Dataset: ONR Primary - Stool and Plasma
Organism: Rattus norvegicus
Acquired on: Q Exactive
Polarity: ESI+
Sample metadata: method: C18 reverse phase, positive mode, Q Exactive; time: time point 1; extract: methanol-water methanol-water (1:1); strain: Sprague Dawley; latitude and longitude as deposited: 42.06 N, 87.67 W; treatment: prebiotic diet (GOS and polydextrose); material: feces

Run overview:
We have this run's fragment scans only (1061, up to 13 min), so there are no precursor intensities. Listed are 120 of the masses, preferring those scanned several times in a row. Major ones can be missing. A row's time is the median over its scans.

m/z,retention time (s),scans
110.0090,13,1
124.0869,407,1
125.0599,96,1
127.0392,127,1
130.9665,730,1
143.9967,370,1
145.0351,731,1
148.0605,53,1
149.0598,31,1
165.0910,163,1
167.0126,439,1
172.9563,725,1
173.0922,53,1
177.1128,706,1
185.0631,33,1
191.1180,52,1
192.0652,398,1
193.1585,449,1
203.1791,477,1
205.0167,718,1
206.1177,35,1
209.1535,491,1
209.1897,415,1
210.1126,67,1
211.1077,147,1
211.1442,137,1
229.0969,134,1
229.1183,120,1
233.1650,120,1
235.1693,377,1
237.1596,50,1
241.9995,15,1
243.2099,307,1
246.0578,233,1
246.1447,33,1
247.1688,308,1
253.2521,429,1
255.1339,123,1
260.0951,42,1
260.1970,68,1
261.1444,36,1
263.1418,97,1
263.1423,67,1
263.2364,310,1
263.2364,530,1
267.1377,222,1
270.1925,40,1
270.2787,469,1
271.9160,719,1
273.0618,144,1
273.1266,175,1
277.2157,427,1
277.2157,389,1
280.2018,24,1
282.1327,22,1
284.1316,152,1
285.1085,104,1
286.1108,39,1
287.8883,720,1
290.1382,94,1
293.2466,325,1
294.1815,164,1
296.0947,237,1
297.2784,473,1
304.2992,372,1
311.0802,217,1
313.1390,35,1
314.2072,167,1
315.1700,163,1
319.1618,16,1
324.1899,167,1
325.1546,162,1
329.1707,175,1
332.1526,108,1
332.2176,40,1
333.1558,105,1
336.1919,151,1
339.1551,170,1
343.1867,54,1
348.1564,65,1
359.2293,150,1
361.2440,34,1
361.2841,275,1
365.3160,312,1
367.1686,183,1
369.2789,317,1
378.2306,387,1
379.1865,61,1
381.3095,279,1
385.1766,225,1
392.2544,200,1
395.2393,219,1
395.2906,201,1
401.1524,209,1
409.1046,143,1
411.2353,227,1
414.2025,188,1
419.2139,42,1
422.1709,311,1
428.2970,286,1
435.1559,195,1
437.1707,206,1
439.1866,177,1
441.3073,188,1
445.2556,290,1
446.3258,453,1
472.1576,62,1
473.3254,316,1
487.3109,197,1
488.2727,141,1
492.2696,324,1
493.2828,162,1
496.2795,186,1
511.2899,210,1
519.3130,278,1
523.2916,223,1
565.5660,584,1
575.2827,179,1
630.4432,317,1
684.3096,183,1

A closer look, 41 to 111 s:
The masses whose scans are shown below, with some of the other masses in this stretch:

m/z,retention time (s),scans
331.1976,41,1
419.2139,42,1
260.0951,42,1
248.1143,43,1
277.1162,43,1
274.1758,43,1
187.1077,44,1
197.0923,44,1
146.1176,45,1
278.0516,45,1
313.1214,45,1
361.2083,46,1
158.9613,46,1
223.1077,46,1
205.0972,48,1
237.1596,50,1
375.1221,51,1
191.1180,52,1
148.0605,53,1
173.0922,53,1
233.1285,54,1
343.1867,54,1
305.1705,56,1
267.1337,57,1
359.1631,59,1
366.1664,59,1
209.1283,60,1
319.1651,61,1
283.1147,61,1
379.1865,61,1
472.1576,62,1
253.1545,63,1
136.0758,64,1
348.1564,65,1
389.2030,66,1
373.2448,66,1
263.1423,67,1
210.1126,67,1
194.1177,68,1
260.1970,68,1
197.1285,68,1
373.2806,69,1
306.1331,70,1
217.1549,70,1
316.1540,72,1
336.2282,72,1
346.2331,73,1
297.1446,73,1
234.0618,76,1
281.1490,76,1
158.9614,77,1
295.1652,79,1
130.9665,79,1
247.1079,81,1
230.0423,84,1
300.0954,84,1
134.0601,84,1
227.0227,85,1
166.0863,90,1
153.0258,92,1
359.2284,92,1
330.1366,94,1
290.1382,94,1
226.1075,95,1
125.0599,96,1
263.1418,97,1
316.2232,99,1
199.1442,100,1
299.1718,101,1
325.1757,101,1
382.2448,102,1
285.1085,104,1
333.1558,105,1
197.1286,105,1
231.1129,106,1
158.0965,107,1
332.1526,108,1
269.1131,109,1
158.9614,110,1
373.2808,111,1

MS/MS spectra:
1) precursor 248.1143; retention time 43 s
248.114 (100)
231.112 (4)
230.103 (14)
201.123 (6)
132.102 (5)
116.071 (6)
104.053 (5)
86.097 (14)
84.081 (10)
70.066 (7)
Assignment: Ion C11H14N5O2+; neutral C11H13N5O2, RDBE 8; structure open.
Peak assignments:
- 70.066: C4H8N+
- 84.081: C5H10N+
- 116.071: C5H10NO2+
- 230.103: C11H12N5O+
- 231.112: C11H13N5O+•
- 248.114: C11H14N5O2+ precursor

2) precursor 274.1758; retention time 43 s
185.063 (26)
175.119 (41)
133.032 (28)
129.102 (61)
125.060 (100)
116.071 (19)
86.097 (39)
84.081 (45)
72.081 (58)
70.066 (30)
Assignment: Best ion formula, uncertain: C12H24N3O4+. Confidence 0.54.
Peak assignments:
- 70.066: C4H8N+
- 72.081: C4H10N+
- 84.081: C5H10N+
- 86.097: C5H12N+
- 116.071: C5H10NO2+
- 125.060: C7H9O2+
- 129.102: C6H13N2O+
Structure candidates for C12H23N3O4 [M+H]+, most likely first:
- Gly-Val-Val, CC(C)C(NC(=O)C(NC(=O)CN)C(C)C)C(=O)O, p=0.21
- something else, p=0.79

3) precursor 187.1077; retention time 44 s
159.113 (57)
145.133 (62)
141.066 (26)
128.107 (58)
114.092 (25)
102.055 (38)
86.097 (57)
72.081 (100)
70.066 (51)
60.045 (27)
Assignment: The ion is C8H15N2O3+. Confidence 0.98.
Peak assignments:
- 60.045: C2H6NO+
- 70.066: C4H8N+
- 72.081: C4H10N+
- 86.097: C5H12N+
- 102.055: C4H8NO2+
- 114.092: C6H12NO+
- 128.107: C7H14NO+
- 141.066: C6H9N2O2+
- 159.113: C7H15N2O2+

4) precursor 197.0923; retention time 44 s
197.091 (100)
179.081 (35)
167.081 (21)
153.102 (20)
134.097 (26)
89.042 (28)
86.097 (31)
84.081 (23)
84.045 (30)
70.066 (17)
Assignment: Best ion formula, uncertain: C9H13N2O3+. Confidence 0.80.
Peak assignments:
- 70.066: C4H8N+
- 84.045: C4H6NO+
- 84.081: C5H10N+
- 153.102: C8H13N2O+
- 167.081: C8H11N2O2+
- 179.081: C9H11N2O2+
- 197.091: C9H13N2O3+ precursor

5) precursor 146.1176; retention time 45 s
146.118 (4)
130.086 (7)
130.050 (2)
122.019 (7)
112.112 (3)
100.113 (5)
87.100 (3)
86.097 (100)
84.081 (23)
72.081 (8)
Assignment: The ion is C7H16NO2+. Confidence 1.00.
Peak assignments:
- 72.081: C4H10N+
- 84.081: C5H10N+
- 86.097: C5H12N+
- 100.113: C6H14N+
- 130.086: C6H12NO2+
- 146.118: C7H16NO2+ precursor

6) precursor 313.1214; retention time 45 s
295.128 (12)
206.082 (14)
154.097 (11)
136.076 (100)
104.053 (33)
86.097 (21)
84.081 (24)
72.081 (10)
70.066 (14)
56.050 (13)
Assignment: Tentatively Tyr-Met, CSCCC(NC(=O)C(N)Cc1ccc(O)cc1)C(=O)O or a related isomer (C14H20N2O4S, [M+H]+). Confidence 0.51. Class: Carboxylic acids and derivatives.
Peak assignments:
- 56.050: C3H6N+
- 70.066: C4H8N+
- 72.081: C4H10N+
- 84.081: C5H10N+
- 86.097: C5H12N+
- 104.053: C4H10NS+
- 136.076: C8H10NO+
- 206.082: C11H12NO3+

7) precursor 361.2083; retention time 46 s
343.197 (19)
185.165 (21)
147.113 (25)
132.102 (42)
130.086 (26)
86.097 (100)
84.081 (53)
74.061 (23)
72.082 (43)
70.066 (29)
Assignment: Tentatively Gln-Thr-Leu, CC(C)CC(NC(=O)C(NC(=O)C(N)CCC(N)=O)C(C)O)C(=O)O or a related isomer (C15H28N4O6, [M+H]+). Confidence 0.51.
Peak assignments:
- 70.066: C4H8N+
- 72.082: C4H10N+
- 74.061: C3H8NO+
- 84.081: C5H10N+
- 86.097: C5H12N+
- 130.086: C6H12NO2+
- 132.102: C6H14NO2+
- 147.113: C6H15N2O2+
- 185.165: C10H21N2O+
- 343.197: C15H27N4O5+
Structure candidates for C15H28N4O6 [M+H]+, most likely first:
- Gln-Thr-Leu, CC(C)CC(NC(=O)C(NC(=O)C(N)CCC(N)=O)C(C)O)C(=O)O, p=0.30
- Gln-Thr-Ile, CCC(C)C(NC(=O)C(NC(=O)C(N)CCC(N)=O)C(C)O)C(=O)O, p=0.11
- something else, p=0.59

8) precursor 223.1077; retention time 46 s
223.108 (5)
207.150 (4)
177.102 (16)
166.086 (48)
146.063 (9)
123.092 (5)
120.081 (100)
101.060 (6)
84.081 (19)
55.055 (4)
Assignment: [M+H]+ of C11H14N2O3. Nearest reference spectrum Glycyl-L-phenylalanine, c1cccc(CC(NC(=O)CN)C(=O)O)c1; the fit is partial, so an isomer is as likely.
Peak assignments:
- 55.055: C4H7+
- 84.081: C5H10N+
- 101.060: C5H9O2+
- 120.081: C8H10N+
- 166.086: C9H12NO2+
- 177.102: C10H13N2O+
- 223.108: C11H15N2O3+ precursor

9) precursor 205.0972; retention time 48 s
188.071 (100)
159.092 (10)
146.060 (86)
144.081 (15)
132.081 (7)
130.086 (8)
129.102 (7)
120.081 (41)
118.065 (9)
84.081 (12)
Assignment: [M+H]+ of C11H12N2O2. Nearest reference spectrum Tryptophan, NC(Cc1c[nH]c2ccccc12)C(=O)O; the fit is partial, so an isomer is as likely. Alternative with the same formula: O=C(O)CNCc1c[nH]c2ccccc12.
Peak assignments:
- 118.065: C8H8N+
- 132.081: C9H10N+
- 144.081: C10H10N+
- 146.060: C9H8NO+
- 159.092: C10H11N2+
- 188.071: C11H10NO2+

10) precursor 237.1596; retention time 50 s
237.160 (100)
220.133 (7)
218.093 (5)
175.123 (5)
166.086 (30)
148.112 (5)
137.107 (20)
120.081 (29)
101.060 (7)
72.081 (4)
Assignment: Best ion formula, uncertain: C13H21N2O2+. Confidence 0.65.
Peak assignments:
- 72.081: C4H10N+
- 101.060: C5H9O2+
- 120.081: C8H10N+
- 137.107: C8H13N2+
- 148.112: C10H14N+
- 166.086: C9H12NO2+
- 175.123: C11H15N2+
- 220.133: C13H18NO2+
- 237.160: C13H21N2O2+ precursor

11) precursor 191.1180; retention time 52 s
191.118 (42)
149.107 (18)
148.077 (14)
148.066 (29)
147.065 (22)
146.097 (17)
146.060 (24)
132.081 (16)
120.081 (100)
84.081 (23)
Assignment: Likely formula C11H14N2O ([M+H]+, ion C11H15N2O+). Confidence 0.79.
Peak assignments:
- 84.081: C5H10N+
- 120.081: C8H10N+
- 132.081: C9H10N+
- 146.060: C9H8NO+
- 146.097: C10H12N+
- 148.077: C9H10NO+
- 149.107: C9H13N2+
- 191.118: C11H15N2O+ precursor
Structure candidates for C11H14N2O [M+H]+, most likely first:
- N-(4-methylphenyl)azetidine-2-carboxamide, Cc1ccc(NC(=O)C2CCN2)cc1, p=0.14
- something else, p=0.86

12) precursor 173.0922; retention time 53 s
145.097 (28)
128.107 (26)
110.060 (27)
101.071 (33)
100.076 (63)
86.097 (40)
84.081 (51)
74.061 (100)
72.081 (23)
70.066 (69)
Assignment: The ion is C7H13N2O3+. Confidence 1.00.
Peak assignments:
- 70.066: C4H8N+
- 72.081: C4H10N+
- 74.061: C3H8NO+
- 84.081: C5H10N+
- 86.097: C5H12N+
- 100.076: C5H10NO+
- 101.071: C4H9N2O+
- 110.060: C6H8NO+
- 145.097: C6H13N2O2+

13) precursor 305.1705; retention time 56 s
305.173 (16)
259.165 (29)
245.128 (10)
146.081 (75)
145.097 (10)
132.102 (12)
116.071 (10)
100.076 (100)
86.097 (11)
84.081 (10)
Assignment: Likely formula C13H24N2O6 ([M+H]+, ion C13H25N2O6+). Confidence 0.99.
Peak assignments:
- 84.081: C5H10N+
- 86.097: C5H12N+
- 100.076: C5H10NO+
- 116.071: C5H10NO2+
- 132.102: C6H14NO2+
- 145.097: C6H13N2O2+
- 146.081: C6H12NO3+
- 259.165: C12H23N2O4+
- 305.173: C13H25N2O6+ precursor
Structure candidates for C13H24N2O6 [M+H]+, most likely first:
- CCC(C)C(NC(=O)C(NC(C)C(=O)O)C(C)O)C(=O)O (in silico), p=0.05
- CCC(C)C(NC(=O)C(C)NC(C(=O)O)C(C)O)C(=O)O (in silico), p=0.05
- something else, p=0.90

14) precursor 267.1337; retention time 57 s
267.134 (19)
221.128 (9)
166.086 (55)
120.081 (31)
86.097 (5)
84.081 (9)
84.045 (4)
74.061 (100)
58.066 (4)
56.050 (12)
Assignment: C13H18N2O4, seen as [M+H]+. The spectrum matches H-Thr-Phe-OH, CC(O)C(N)C(=O)NC(Cc1ccccc1)C(=O)O (MSI level 2).
Peak assignments:
- 56.050: C3H6N+
- 58.066: C3H8N+
- 74.061: C3H8NO+
- 84.045: C4H6NO+
- 84.081: C5H10N+
- 86.097: C5H12N+
- 120.081: C8H10N+ phenylalanine immonium
- 166.086: C9H12NO2+ (piece *NC(Cc1ccccc1)C(=O)O)
- 267.134: C13H19N2O4+ precursor

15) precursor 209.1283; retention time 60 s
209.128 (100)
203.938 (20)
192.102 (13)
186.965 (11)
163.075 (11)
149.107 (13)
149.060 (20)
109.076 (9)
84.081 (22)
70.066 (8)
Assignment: The ion is C11H17N2O2+. Confidence 0.94.
Peak assignments:
- 70.066: C4H8N+
- 84.081: C5H10N+
- 109.076: C6H9N2+
- 149.060: C9H9O2+
- 149.107: C9H13N2+
- 163.075: C10H11O2+
- 192.102: C11H14NO2+
- 209.128: C11H17N2O2+ precursor

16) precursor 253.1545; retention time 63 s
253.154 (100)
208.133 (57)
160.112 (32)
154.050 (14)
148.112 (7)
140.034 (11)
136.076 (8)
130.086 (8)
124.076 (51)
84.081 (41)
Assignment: Best ion formula, uncertain: C13H21N2O3+. Confidence 0.57.
Peak assignments:
- 84.081: C5H10N+
- 124.076: C7H10NO+
- 130.086: C6H12NO2+
- 136.076: C8H10NO+
- 140.034: C6H6NO3+
- 148.112: C10H14N+
- 154.050: C7H8NO3+
- 160.112: C11H14N+
- 208.133: C12H18NO2+
- 253.154: C13H21N2O3+ precursor

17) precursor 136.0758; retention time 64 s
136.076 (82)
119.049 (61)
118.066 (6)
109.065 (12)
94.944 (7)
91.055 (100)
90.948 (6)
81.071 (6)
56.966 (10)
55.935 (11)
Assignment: The ion is C8H10NO+. Confidence 1.00.
Peak assignments:
- 81.071: C6H9+
- 91.055: C7H7+
- 109.065: C7H9O+
- 118.066: C8H8N+
- 119.049: C8H7O+
- 136.076: C8H10NO+ precursor

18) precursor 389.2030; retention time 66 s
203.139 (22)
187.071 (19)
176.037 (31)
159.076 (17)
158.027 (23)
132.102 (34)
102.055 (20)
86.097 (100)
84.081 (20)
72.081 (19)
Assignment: Likely formula C16H28N4O7 ([M+H]+, ion C16H29N4O7+). A better scan would help confirm this. Confidence 0.83.
Peak assignments:
- 72.081: C4H10N+
- 84.081: C5H10N+
- 86.097: C5H12N+
- 102.055: C4H8NO2+
- 132.102: C6H14NO2+
- 159.076: C6H11N2O3+
- 187.071: C7H11N2O4+
- 203.139: C9H19N2O3+

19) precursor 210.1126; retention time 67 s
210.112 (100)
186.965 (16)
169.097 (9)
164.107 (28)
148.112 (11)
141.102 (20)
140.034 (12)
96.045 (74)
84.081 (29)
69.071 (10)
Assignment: The ion is C11H16NO3+. Confidence 0.99.
Peak assignments:
- 69.071: C5H9+
- 84.081: C5H10N+
- 96.045: C5H6NO+
- 140.034: C6H6NO3+
- 148.112: C10H14N+
- 164.107: C10H14NO+
- 210.112: C11H16NO3+ precursor
Structure candidates for C11H15NO3 [M+H]+, most likely first:
- CC(C)CCOC(=O)c1cccnc1O (in silico), p=0.08
- CCC(C)COC(=O)c1cccnc1O (in silico), p=0.04
- something else, p=0.88

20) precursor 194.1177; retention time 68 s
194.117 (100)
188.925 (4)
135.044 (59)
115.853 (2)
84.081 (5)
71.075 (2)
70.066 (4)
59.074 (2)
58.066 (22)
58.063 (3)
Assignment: The ion is C11H16NO2+. Confidence 0.99.
Peak assignments:
- 58.066: C3H8N+
- 70.066: C4H8N+
- 84.081: C5H10N+
- 135.044: C8H7O2+
- 194.117: C11H16NO2+ precursor
Structure candidates for C11H16NO2 [M]+, most likely first:
- trimethyl-(2-oxo-2-phenoxyethyl)azanium, C[N+](C)(C)CC(=O)Oc1ccccc1, p=0.11
- something else, p=0.89

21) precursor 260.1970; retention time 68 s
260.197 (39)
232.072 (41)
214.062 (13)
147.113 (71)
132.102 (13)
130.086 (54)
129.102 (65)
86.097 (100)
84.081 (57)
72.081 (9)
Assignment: Likely formula C12H25N3O3 ([M+H]+, ion C12H26N3O3+). Confidence 0.97.
Peak assignments:
- 72.081: C4H10N+
- 84.081: C5H10N+
- 86.097: C5H12N+
- 129.102: C6H13N2O+
- 130.086: C6H12NO2+
- 132.102: C6H14NO2+
- 147.113: C6H15N2O2+
- 260.197: C12H26N3O3+ precursor

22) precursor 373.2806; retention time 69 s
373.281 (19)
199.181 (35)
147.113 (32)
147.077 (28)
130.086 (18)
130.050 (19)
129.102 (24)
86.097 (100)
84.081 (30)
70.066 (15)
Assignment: C18H36N4O4, seen as [M+H]+. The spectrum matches isoleucylisoleucyllysine, C(C)C(C)C(N)C(=O)NC(C(=O)NC(CCCCN)C(=O)O)C(C)CC (MSI level 2). Regioisomers cannot be ruled out by MS2.
Peak assignments:
- 70.066: C4H8N+
- 84.081: C5H10N+
- 86.097: C5H12N+
- 129.102: C6H13N2O+
- 130.050: C5H8NO3+
- 130.086: C6H12NO2+
- 147.113: C6H15N2O2+
- 199.181: C11H23N2O+
- 373.281: C18H37N4O4+ precursor

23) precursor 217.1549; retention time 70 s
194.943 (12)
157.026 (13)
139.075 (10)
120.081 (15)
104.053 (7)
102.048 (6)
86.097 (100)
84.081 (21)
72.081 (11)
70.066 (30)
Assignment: Likely formula C10H20N2O3 ([M+H]+, ion C10H21N2O3+). Confidence 0.92. Class: Carboxylic acids and derivatives.
Peak assignments:
- 70.066: C4H8N+
- 72.081: C4H10N+
- 84.081: C5H10N+
- 86.097: C5H12N+
- 120.081: C8H10N+
- 139.075: C8H11O2+

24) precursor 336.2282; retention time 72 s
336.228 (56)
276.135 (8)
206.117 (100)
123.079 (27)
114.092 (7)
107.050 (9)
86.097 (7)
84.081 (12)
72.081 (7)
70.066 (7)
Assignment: Best ion formula, uncertain: C18H30N3O3+. Confidence 0.57.
Peak assignments:
- 70.066: C4H8N+
- 72.081: C4H10N+
- 84.081: C5H10N+
- 86.097: C5H12N+
- 107.050: C7H7O+
- 114.092: C6H12NO+
- 123.079: C6H9N3+•
- 206.117: C12H16NO2+
- 336.228: C18H30N3O3+ precursor
Structure candidates for C18H29N3O3 [M+H]+, most likely first:
- CC(=O)NCCCCNCCCNC(=O)CCc1ccc(O)cc1 (in silico), p=0.17
- something else, p=0.83

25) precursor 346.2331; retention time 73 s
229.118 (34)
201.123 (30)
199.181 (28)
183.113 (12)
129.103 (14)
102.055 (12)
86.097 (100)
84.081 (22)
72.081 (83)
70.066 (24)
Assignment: Tentatively Leu-Thr-Ile, CCC(C)C(NC(=O)C(NC(=O)C(N)CC(C)C)C(C)O)C(=O)O or a related isomer (C16H31N3O5, [M+H]+). Confidence 0.51.
Peak assignments:
- 70.066: C4H8N+
- 72.081: C4H10N+
- 84.081: C5H10N+
- 86.097: C5H12N+
- 102.055: C4H8NO2+
- 129.103: C6H13N2O+
- 183.113: C9H15N2O2+
- 199.181: C11H23N2O+
- 201.123: C9H17N2O3+
- 229.118: C10H17N2O4+

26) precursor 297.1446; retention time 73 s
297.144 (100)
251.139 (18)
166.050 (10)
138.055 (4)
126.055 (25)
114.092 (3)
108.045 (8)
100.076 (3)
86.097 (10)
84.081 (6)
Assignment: Likely formula C14H20N2O5 ([M+H]+, ion C14H21N2O5+). Confidence 0.93.
Peak assignments:
- 84.081: C5H10N+
- 86.097: C5H12N+
- 100.076: C5H10NO+
- 108.045: C6H6NO+
- 114.092: C6H12NO+
- 126.055: C6H8NO2+
- 138.055: C7H8NO2+
- 166.050: C8H8NO3+
- 251.139: C13H19N2O3+
- 297.144: C14H21N2O5+ precursor

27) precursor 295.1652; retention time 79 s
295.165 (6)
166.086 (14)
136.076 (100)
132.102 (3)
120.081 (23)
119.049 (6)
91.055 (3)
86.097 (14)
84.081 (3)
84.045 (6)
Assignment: Level 2: H-Tyr-Leu-OH | C15H22N2O4 | [M+H]+ | CC(C)CC(NC(=O)C(N)Cc1ccc(O)cc1)C(=O)O No standard was run, so an isomer is possible.
Peak assignments:
- 84.045: C4H6NO+
- 84.081: C5H10N+
- 86.097: C5H12N+
- 91.055: C7H7+
- 119.049: C8H7O+
- 120.081: C8H10N+
- 132.102: C6H14NO2+
- 136.076: C8H10NO+
- 166.086: C9H12NO2+
- 295.165: C15H23N2O4+ precursor

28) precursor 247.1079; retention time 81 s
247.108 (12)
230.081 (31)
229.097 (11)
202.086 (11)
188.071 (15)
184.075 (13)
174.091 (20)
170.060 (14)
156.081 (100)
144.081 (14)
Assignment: Likely formula C13H14N2O3 ([M+H]+, ion C13H15N2O3+). Confidence 0.95.
Peak assignments:
- 144.081: C10H10N+
- 156.081: C11H10N+
- 170.060: C11H8NO+
- 174.091: C11H12NO+
- 184.075: C12H10NO+
- 188.071: C11H10NO2+
- 202.086: C12H12NO2+
- 229.097: C13H13N2O2+
- 230.081: C13H12NO3+
- 247.108: C13H15N2O3+ precursor
Structure candidates for C13H14N2O3 [M+H]+, most likely first:
- O=C(O)C1Cc2c([nH]c3ccccc23)C(CO)N1, p=0.43
- 2-amino-5-(1H-indol-3-yl)-4-oxopentanoic acid, NC(CC(=O)Cc1c[nH]c2ccccc12)C(=O)O, p=0.04
- something else, p=0.53

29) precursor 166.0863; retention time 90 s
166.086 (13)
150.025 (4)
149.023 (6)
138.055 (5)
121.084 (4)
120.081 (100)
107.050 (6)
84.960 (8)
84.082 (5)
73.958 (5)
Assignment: Likely formula C9H11NO2 ([M+H]+, ion C9H12NO2+). Confidence 0.95. Class: Carboxylic acids and derivatives.
Peak assignments:
- 84.082: C5H10N+
- 107.050: C7H7O+
- 120.081: C8H10N+
- 138.055: C7H8NO2+
- 166.086: C9H12NO2+ precursor
Structure candidates for C9H11NO2 [M+H]+, most likely first:
- Phenylalanine, NC(Cc1ccccc1)C(=O)O, p=0.45
- something else, p=0.55

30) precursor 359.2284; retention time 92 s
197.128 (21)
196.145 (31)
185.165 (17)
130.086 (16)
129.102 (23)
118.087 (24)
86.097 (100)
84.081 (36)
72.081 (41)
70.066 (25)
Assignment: Likely formula C16H30N4O5 ([M+H]+, ion C16H31N4O5+). Confidence 0.96.
Peak assignments:
- 70.066: C4H8N+
- 72.081: C4H10N+
- 84.081: C5H10N+
- 86.097: C5H12N+
- 118.087: C5H12NO2+
- 129.102: C6H13N2O+
- 130.086: C6H12NO2+
- 185.165: C10H21N2O+
- 196.145: C10H18N3O+
- 197.128: C10H17N2O2+
Structure candidates for C16H30N4O5 [M+H]+, most likely first:
- Gln-Leu-Val, CC(C)CC(NC(=O)C(N)CCC(N)=O)C(=O)NC(C(=O)O)C(C)C, p=0.12
- Gln-Ile-Val, CCC(C)C(NC(=O)C(N)CCC(N)=O)C(=O)NC(C(=O)O)C(C)C, p=0.08
- something else, p=0.80

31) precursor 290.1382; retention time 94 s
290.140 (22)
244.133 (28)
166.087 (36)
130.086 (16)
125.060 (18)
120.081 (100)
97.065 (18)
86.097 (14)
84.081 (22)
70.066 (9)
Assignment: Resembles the [M+H]+ spectrum of a known compound (CCCC=CC(=O)NC(Cc1ccccc1)C(=O)O, m/z 262.1438); the precursor differs by +CO. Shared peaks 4, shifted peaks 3. So [M+H]+ of C16H19NO4. Treat the relationship as a lead only.
Peak assignments:
- 86.097: C5H12N+
- 97.065: C6H9O+
- 120.081: C8H10N+
- 125.060: C7H9O2+
- 166.087: C9H12NO2+
- 244.133: C15H18NO2+
- 290.140: C16H20NO4+ precursor

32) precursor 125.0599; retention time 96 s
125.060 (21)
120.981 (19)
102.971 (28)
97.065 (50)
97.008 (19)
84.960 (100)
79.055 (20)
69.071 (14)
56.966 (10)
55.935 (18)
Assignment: The ion is C7H9O2+. Much of the strong signal is not assigned to this ion.

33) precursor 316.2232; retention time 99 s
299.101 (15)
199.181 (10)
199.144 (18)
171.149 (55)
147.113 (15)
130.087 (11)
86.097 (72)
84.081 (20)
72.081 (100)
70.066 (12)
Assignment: Likely formula C15H29N3O4 ([M+H]+, ion C15H30N3O4+). Confidence 0.98.
Peak assignments:
- 70.066: C4H8N+
- 72.081: C4H10N+
- 84.081: C5H10N+
- 86.097: C5H12N+
- 130.087: C6H12NO2+
- 147.113: C6H15N2O2+
- 171.149: C9H19N2O+
- 199.144: C10H19N2O2+
- 199.181: C11H23N2O+
Structure candidates for C15H29N3O4 [M+H]+, most likely first:
- CC(C)C(N)C(=O)NC(C(=O)NC(C(=O)O)C(C)C)C(C)C, p=0.25
- something else, p=0.75

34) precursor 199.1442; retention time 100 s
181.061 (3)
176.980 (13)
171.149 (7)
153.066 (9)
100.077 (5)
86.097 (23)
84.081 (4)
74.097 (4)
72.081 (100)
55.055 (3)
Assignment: The ion is C10H19N2O2+. Confidence 1.00.
Peak assignments:
- 72.081: C4H10N+
- 74.097: C4H12N+
- 84.081: C5H10N+
- 86.097: C5H12N+
- 100.077: C5H10NO+
- 171.149: C9H19N2O+
Structure candidates, most likely first:
- 3,6-Diisopropylpiperazine-2,5-dione, CC(C)C1NC(=O)C(C(C)C)NC1=O as [M+H]+, p=0.18
- 3-propan-2-yl-6-propylpiperazine-2,5-dione, CCCC1NC(=O)C(C(C)C)NC1=O as [M+H]+, p=0.04
- Valylvaline, CC(C)C(N)C(=O)NC(C(=O)O)C(C)C as [M+H-H2O]+, p=0.04
- something else, p=0.74

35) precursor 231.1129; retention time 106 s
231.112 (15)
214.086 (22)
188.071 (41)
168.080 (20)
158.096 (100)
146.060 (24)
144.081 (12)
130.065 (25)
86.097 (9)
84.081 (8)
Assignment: Level 2: Tetrahydroharman-3-carboxylic acid | C13H14N2O2 | [M+H]+ | c12ccccc1c1c([nH]2)C(C)NC(C(=O)O)C1.
Peak assignments:
- 130.065: C9H8N+ indolylmethyl (quinolinium)
- 144.081: C10H10N+
- 146.060: C9H8NO+
- 158.096: C11H12N+
- 168.080: C12H10N+
- 188.071: C11H10NO2+
- 214.086: C13H12NO2+
- 231.112: C13H15N2O2+ precursor

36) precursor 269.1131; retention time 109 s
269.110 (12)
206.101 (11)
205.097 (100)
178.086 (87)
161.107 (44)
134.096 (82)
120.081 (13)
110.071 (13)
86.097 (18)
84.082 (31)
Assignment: Likely formula C12H16N2O5 ([M+H]+, ion C12H17N2O5+). Confidence 0.96.
Peak assignments:
- 84.082: C5H10N+
- 86.097: C5H12N+
- 120.081: C8H10N+
- 134.096: C9H12N+
- 161.107: C10H13N2+
- 178.086: C10H12NO2+
- 205.097: C11H13N2O2+
Structure candidates for C12H16N2O5 [M+H]+, most likely first:
- NC(CCCCn1c(C=O)ccc1C(=O)O)C(=O)O (in silico), p=0.18
- something else, p=0.82

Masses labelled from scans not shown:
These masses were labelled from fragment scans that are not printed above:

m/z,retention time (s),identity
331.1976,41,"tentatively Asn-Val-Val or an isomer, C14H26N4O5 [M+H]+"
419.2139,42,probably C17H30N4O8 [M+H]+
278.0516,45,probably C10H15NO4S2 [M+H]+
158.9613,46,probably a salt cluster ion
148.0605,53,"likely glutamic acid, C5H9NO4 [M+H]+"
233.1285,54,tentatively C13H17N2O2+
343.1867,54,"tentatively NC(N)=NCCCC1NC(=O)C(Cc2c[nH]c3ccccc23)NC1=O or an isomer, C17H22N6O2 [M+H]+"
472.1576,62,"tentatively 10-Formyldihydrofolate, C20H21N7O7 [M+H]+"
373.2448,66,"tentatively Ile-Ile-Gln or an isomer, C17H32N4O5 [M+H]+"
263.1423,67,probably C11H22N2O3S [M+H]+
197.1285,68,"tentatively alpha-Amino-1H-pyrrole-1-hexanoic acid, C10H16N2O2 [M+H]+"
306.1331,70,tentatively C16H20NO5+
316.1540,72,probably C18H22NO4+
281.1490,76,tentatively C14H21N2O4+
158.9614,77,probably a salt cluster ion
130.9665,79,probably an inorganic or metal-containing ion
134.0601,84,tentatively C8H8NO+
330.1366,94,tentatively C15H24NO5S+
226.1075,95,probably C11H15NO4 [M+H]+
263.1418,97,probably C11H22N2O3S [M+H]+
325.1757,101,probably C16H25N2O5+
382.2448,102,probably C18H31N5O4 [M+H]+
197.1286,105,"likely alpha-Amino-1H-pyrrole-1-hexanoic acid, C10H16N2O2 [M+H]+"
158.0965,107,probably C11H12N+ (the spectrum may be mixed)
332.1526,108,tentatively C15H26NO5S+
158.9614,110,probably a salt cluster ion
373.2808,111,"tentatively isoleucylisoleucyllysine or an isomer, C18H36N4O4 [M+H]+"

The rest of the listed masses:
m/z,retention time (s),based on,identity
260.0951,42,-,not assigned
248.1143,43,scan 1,C11H14N5O2+
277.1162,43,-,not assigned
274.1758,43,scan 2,tentatively C12H24N3O4+
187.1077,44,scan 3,C8H15N2O3+
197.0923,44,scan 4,tentatively C9H13N2O3+
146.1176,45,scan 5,C7H16NO2+
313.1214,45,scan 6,"tentatively Tyr-Met or an isomer, C14H20N2O4S [M+H]+"
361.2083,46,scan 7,"tentatively Gln-Thr-Leu or an isomer, C15H28N4O6 [M+H]+"
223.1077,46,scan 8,"tentatively Glycyl-L-phenylalanine or an isomer, C11H14N2O3 [M+H]+"
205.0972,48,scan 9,"tentatively Tryptophan or an isomer, C11H12N2O2 [M+H]+"
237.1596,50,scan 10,tentatively C13H21N2O2+
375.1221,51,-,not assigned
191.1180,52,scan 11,probably C11H14N2O [M+H]+
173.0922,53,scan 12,C7H13N2O3+
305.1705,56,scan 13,probably C13H24N2O6 [M+H]+
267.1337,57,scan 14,"putatively H-Thr-Phe-OH, C13H18N2O4 [M+H]+"
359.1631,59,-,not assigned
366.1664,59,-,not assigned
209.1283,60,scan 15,C11H17N2O2+
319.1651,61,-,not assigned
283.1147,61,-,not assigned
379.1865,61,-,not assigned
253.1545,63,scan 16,tentatively C13H21N2O3+
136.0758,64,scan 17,C8H10NO+
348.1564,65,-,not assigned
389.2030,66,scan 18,probably C16H28N4O7 [M+H]+
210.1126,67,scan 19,C11H16NO3+
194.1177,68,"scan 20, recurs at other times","C11H16NO2+ (perhaps background, or a peak's tail)"
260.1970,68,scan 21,probably C12H25N3O3 [M+H]+
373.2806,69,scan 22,"putatively isoleucylisoleucyllysine or an isomer, C18H36N4O4 [M+H]+"
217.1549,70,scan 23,probably C10H20N2O3 [M+H]+
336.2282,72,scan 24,tentatively C18H30N3O3+
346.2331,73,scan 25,"tentatively Leu-Thr-Ile or an isomer, C16H31N3O5 [M+H]+"
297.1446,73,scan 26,probably C14H20N2O5 [M+H]+
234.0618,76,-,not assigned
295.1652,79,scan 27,"putatively H-Tyr-Leu-OH or an isomer, C15H22N2O4 [M+H]+"
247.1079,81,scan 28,probably C13H14N2O3 [M+H]+
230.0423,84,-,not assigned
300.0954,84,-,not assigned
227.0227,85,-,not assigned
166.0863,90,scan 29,probably C9H11NO2 [M+H]+
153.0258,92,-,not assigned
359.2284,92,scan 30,probably C16H30N4O5 [M+H]+
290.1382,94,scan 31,probably C16H19NO4 [M+H]+
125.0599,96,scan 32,probably C7H9O2+ (the spectrum may be mixed)
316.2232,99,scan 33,probably C15H29N3O4 [M+H]+
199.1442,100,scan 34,C10H19N2O2+
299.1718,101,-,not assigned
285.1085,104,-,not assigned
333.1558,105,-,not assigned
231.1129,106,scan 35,"putatively Tetrahydroharman-3-carboxylic acid, C13H14N2O2 [M+H]+"
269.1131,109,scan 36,probably C12H16N2O5 [M+H]+